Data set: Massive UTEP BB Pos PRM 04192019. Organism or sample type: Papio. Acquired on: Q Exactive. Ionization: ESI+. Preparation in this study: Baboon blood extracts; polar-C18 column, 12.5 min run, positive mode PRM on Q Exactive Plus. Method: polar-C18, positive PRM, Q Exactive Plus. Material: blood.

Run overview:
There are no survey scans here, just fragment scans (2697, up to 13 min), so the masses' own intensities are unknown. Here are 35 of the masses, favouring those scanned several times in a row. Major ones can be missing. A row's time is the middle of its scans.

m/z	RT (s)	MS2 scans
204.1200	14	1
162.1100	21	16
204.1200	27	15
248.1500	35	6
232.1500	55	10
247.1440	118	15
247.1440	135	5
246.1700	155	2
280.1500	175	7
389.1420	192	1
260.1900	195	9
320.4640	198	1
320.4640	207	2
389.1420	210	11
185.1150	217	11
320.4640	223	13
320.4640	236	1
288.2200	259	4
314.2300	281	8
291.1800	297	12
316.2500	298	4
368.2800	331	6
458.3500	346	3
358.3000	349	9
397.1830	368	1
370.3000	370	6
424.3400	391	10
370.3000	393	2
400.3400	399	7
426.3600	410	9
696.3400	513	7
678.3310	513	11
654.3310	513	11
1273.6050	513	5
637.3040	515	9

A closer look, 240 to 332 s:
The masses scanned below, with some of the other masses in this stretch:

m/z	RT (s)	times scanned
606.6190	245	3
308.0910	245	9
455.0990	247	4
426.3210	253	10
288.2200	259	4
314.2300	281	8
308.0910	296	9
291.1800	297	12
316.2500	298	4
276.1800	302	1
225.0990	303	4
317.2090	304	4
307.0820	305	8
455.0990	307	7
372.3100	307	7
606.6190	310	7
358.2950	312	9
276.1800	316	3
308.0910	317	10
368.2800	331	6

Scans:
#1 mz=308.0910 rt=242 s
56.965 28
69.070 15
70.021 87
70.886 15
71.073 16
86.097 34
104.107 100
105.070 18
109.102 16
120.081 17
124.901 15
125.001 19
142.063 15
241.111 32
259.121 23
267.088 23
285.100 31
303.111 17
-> Fragments with one fitting formula: 120.081 C8H10N+, 109.102 C8H13+, 104.107 C5H14NO+, 86.097 C5H12N+, 69.070 C5H9+. Commonly read as 120.081 (phenylalanine immonium), 104.107 (choline), 86.097 (leucine or isoleucine immonium), though other structures fit. No formula scored well. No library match.

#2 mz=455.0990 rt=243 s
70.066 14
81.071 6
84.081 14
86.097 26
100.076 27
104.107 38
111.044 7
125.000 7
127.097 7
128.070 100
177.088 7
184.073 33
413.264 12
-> Fragments with one fitting formula: 104.107 C5H14NO+, 86.097 C5H12N+, 84.081 C5H10N+, 81.071 C6H9+, 70.066 C4H8N+. Commonly read as 104.107 (choline), though other structures fit. No formula scored well. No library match.

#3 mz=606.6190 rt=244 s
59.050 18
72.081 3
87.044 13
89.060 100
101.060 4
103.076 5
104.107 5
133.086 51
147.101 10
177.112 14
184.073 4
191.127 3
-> Fragments with one fitting formula: 89.060 C4H9O2+, 87.044 C4H7O2+, 59.050 C3H7O+. Commonly read as 89.060 (polyethylene glycol unit), though other structures fit. No formula scored well. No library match.

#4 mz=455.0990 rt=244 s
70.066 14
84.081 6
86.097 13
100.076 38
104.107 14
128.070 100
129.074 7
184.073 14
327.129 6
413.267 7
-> Fragments with one fitting formula: 104.107 C5H14NO+, 86.097 C5H12N+, 84.081 C5H10N+, 70.066 C4H8N+. No formula scored well. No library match.

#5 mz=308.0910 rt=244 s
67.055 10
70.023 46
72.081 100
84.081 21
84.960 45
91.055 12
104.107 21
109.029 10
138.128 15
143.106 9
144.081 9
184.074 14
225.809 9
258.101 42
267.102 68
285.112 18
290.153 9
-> Fragments with one fitting formula: 104.107 C5H14NO+, 91.055 C7H7+, 84.081 C5H10N+, 72.081 C4H10N+, 67.055 C5H7+. Commonly read as 104.107 (choline), 84.081 (lysine or pipecolate immonium), though other structures fit. No formula scored well. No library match.

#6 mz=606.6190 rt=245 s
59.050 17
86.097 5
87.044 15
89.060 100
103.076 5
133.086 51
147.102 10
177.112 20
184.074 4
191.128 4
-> Fragments with one fitting formula: 89.060 C4H9O2+, 87.044 C4H7O2+, 59.050 C3H7O+. Commonly read as 89.060 (polyethylene glycol unit), though other structures fit. No formula scored well. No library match.

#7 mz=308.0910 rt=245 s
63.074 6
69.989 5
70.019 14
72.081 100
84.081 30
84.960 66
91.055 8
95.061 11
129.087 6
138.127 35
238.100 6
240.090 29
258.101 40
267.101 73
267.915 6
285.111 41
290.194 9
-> Fragments with one fitting formula: 95.061 C5H7N2+, 91.055 C7H7+, 84.081 C5H10N+, 72.081 C4H10N+. Commonly read as 84.081 (lysine or pipecolate immonium), though other structures fit. No formula scored well. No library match.

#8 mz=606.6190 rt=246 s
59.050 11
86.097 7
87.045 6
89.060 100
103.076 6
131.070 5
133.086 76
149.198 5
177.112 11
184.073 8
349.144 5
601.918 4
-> Fragments with one fitting formula: 89.060 C4H9O2+, 87.045 C4H7O2+, 86.097 C5H12N+, 59.050 C3H7O+. Commonly read as 89.060 (polyethylene glycol unit), though other structures fit. No formula scored well. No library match.

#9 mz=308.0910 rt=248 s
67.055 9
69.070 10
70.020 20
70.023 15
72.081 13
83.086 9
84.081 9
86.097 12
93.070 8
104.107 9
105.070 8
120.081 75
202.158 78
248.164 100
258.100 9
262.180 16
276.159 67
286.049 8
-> Fragments with one fitting formula: 105.070 C8H9+, 104.107 C5H14NO+, 93.070 C7H9+, 86.097 C5H12N+, 84.081 C5H10N+, 83.086 C6H11+, 72.081 C4H10N+, 69.070 C5H9+, 67.055 C5H7+. No formula scored well. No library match.

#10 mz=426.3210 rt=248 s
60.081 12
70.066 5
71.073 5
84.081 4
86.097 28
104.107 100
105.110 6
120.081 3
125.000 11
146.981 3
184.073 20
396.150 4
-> Fragments with one fitting formula: 104.107 C5H14NO+, 86.097 C5H12N+, 70.066 C4H8N+, 60.081 C3H10N+. Commonly read as 104.107 (choline), though other structures fit. Formula candidates: C24H44NO5+, score 0.70. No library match.

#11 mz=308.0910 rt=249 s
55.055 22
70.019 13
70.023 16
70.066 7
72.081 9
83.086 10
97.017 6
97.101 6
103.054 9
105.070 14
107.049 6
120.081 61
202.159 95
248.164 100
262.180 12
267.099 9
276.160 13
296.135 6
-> Fragments with one fitting formula: 103.054 C8H7+, 97.101 C7H13+, 83.086 C6H11+, 72.081 C4H10N+, 70.066 C4H8N+, 55.055 C4H7+. No formula scored well. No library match.

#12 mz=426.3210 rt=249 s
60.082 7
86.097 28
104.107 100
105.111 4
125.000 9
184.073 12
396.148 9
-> Fragments with one fitting formula: 104.107 C5H14NO+, 86.097 C5H12N+, 60.082 C3H10N+. Commonly read as 104.107 (choline), though other structures fit. No formula scored well. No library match.

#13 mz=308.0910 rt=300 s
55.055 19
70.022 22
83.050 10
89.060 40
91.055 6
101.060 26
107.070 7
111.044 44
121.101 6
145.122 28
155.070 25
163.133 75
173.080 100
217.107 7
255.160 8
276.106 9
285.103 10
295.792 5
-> Fragments with one fitting formula: 121.101 C9H13+, 107.070 C4H11O3+, 91.055 C7H7+, 89.060 C4H9O2+, 55.055 C4H7+. Commonly read as 89.060 (polyethylene glycol unit), though other structures fit. Formula candidates: C10H18N3O6S+, score 0.16. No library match.

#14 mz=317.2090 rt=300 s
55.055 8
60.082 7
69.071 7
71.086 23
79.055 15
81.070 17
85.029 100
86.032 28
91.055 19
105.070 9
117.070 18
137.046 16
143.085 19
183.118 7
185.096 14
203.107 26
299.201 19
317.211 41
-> Composition C20H29O3+; not identified further. This scan alone may not settle the call. (p = 0.95).
Annotated peaks:
55.055 C4H7+
69.071 C5H9+
71.086 C5H11+
79.055 C6H7+
81.070 C6H9+
85.029 C4H5O2+
91.055 C7H7+
105.070 C8H9+
117.070 C9H9+
143.085 C11H11+
183.118 C14H15+
185.096 C13H13O+
203.107 C13H15O2+
299.201 C20H27O2+ (H2O lost)
317.211 C20H29O3+ precursor

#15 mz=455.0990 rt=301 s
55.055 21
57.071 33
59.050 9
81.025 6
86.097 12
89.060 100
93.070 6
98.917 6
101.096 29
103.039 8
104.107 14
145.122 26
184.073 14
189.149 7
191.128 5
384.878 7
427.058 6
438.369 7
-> Fragments with one fitting formula: 104.107 C5H14NO+, 103.039 C4H7O3+, 93.070 C7H9+, 89.060 C4H9O2+, 86.097 C5H12N+, 59.050 C3H7O+, 57.071 C4H9+, 55.055 C4H7+. Commonly read as 89.060 (polyethylene glycol unit), though other structures fit. No formula scored well. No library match.

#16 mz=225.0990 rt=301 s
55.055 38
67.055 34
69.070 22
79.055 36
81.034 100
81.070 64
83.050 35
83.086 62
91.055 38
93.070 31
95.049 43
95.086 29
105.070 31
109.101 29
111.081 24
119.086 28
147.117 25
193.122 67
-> Fragments with one fitting formula: 109.101 C8H13+, 105.070 C8H9+, 95.086 C7H11+, 93.070 C7H9+, 91.055 C7H7+, 83.086 C6H11+, 81.070 C6H9+, 79.055 C6H7+, 69.070 C5H9+, 67.055 C5H7+, 55.055 C4H7+. Commonly read as 91.055 (benzyl or tropylium), though other structures fit. No formula scored well. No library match.

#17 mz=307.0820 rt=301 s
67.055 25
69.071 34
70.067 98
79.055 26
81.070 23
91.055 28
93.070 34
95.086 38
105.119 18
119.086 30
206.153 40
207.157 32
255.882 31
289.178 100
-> Best ion formula, uncertain: C16H11N4O3+. This spectrum alone may not be enough to confirm it.

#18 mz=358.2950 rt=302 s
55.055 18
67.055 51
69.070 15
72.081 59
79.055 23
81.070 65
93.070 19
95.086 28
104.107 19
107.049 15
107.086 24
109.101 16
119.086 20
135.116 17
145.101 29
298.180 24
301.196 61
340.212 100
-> Best ion formula, uncertain: C20H40NO4+. This scan alone may not settle the call. (p = 0.83).
Annotated peaks:
55.055 C4H7+
67.055 C5H7+
69.070 C5H9+
79.055 C6H7+
81.070 C6H9+
93.070 C7H9+
95.086 C7H11+
107.049 C7H7O+
107.086 C8H11+
109.101 C8H13+
119.086 C9H11+
135.116 C10H15+
145.101 C11H13+

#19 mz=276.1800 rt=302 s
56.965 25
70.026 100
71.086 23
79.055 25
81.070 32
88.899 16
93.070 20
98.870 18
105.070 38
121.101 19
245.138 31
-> Likely formula C13H22O5 ([M+NH4]+, ion C13H26NO5+). This scan alone may not settle the call. (p = 0.92).
Annotated peaks:
71.086 C5H11+
79.055 C6H7+
81.070 C6H9+
93.070 C7H9+
105.070 C8H9+
121.101 C9H13+
245.138 C12H21O5+ (CH5N lost)

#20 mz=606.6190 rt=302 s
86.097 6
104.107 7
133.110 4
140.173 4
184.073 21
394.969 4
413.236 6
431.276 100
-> Fragments with one fitting formula: 104.107 C5H14NO+, 86.097 C5H12N+. No formula scored well. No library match.

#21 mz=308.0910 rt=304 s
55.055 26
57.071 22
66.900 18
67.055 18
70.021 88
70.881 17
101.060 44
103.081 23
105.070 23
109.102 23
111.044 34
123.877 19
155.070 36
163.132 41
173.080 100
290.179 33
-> Fragments with one fitting formula: 109.102 C8H13+, 105.070 C8H9+, 67.055 C5H7+, 57.071 C4H9+, 55.055 C4H7+. No formula scored well. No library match.

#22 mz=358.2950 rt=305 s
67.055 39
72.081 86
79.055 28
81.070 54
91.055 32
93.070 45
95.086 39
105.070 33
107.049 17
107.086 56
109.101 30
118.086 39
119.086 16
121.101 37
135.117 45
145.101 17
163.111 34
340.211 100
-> Best ion formula, uncertain: C20H40NO4+. This scan alone may not settle the call. (p = 0.77).
Annotated peaks:
67.055 C5H7+
79.055 C6H7+
81.070 C6H9+
91.055 C7H7+
93.070 C7H9+
95.086 C7H11+
105.070 C8H9+
107.049 C7H7O+
107.086 C8H11+
109.101 C8H13+
119.086 C9H11+
121.101 C9H13+
135.117 C10H15+
145.101 C11H13+
163.111 C11H15O+

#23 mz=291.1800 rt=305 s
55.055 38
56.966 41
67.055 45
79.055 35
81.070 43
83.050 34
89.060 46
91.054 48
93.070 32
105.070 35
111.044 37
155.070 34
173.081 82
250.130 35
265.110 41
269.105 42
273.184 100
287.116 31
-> Likely formula C14H26O6 ([M+H]+, ion C14H27O6+). This scan alone may not settle the call. (p = 0.93).
Structure candidates for C14H26O6 [M+H]+, most likely first:
6-[2-(2-butoxyethoxy)ethoxy]-6-oxohexanoic acid, CCCCOCCOCCOC(=O)CCCCC(=O)O: 0.42
none of these: 0.58
Annotated peaks:
55.055 C4H7+
67.055 C5H7+
79.055 C6H7+
81.070 C6H9+
83.050 C5H7O+
89.060 C4H9O2+
91.054 C7H7+
93.070 C7H9+
105.070 C8H9+
111.044 C6H7O2+
155.070 C8H11O3+
173.081 C8H13O4+

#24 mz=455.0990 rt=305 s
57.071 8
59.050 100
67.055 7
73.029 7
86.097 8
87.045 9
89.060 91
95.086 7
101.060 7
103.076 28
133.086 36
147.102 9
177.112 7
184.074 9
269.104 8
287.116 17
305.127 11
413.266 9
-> Fragments with one fitting formula: 95.086 C7H11+, 89.060 C4H9O2+, 87.045 C4H7O2+, 86.097 C5H12N+, 73.029 C3H5O2+, 67.055 C5H7+, 59.050 C3H7O+, 57.071 C4H9+. Commonly read as 89.060 (polyethylene glycol unit), though other structures fit. No formula scored well. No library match.

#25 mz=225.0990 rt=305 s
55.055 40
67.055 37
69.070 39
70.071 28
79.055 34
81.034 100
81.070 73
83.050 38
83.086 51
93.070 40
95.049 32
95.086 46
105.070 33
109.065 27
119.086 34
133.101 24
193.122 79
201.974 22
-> Fragments with one fitting formula: 133.101 C10H13+, 119.086 C9H11+, 95.086 C7H11+, 93.070 C7H9+, 83.086 C6H11+, 81.070 C6H9+, 79.055 C6H7+, 69.070 C5H9+, 67.055 C5H7+, 55.055 C4H7+. No formula scored well. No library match.

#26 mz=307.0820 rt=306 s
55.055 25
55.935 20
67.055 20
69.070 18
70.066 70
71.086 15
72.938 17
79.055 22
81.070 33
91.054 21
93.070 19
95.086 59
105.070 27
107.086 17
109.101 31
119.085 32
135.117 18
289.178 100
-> Best ion formula, uncertain: C16H11N4O3+. This spectrum alone may not be enough to confirm it.

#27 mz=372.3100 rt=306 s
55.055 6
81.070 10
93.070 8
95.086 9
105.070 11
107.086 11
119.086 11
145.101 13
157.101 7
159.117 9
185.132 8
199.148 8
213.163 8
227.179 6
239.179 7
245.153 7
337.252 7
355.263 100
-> Composition C21H42NO4+; not identified further. This scan alone may not settle the call. Much of the strong signal is not assigned to this ion.

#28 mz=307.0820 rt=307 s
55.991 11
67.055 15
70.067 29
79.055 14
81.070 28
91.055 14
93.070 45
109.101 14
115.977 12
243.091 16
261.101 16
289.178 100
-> Best ion formula, uncertain: C16H11N4O3+. This spectrum alone may not be enough to confirm it.

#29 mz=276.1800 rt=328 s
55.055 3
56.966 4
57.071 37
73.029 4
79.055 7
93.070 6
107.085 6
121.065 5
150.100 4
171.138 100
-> Best ion formula, uncertain: C13H26NO5+. This scan alone may not settle the call. (p = 0.79).
Annotated peaks:
57.071 C4H9+
79.055 C6H7+
93.070 C7H9+
107.085 C8H11+
121.065 C8H9O+
171.138 C10H19O2+

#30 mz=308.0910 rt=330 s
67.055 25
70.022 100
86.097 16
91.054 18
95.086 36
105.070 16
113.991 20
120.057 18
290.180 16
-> Fragments with one fitting formula: 105.070 C8H9+, 95.086 C7H11+, 91.054 C7H7+, 86.097 C5H12N+, 67.055 C5H7+. Commonly read as 91.054 (benzyl or tropylium), 86.097 (leucine or isoleucine immonium), though other structures fit. No formula scored well. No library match.

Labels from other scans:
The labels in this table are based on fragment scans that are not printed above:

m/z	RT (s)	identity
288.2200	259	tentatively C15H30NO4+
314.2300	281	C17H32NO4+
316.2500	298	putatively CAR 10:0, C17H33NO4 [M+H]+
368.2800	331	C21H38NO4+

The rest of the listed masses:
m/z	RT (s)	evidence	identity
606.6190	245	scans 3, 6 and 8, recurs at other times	no label (perhaps background, or a peak's tail)
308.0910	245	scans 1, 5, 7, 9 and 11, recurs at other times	no label (perhaps background, or a peak's tail)
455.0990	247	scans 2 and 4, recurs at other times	no label (perhaps background, or a peak's tail)
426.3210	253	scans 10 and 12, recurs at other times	no label (perhaps background, or a peak's tail)
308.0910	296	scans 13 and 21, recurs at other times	no label (perhaps background, or a peak's tail)
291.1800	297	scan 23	probably C14H26O6 [M+H]+
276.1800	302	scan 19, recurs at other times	probably C13H22O5 [M+NH4]+ (perhaps background, or a peak's tail)
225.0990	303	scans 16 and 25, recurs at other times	no label (perhaps background, or a peak's tail)
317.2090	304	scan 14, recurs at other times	probably C20H29O3+ (perhaps background, or a peak's tail)
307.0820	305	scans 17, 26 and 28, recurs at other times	tentatively C16H11N4O3+ (perhaps background, or a peak's tail)
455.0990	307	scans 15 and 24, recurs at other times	no label (perhaps background, or a peak's tail)
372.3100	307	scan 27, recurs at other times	probably C21H42NO4+ (the spectrum may be mixed) (perhaps background, or a peak's tail)
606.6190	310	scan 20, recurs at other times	no label (perhaps background, or a peak's tail)
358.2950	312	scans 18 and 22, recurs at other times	tentatively C20H40NO4+ (perhaps background, or a peak's tail)
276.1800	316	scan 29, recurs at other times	tentatively C13H26NO5+ (perhaps background, or a peak's tail)
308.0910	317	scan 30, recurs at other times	no label (perhaps background, or a peak's tail)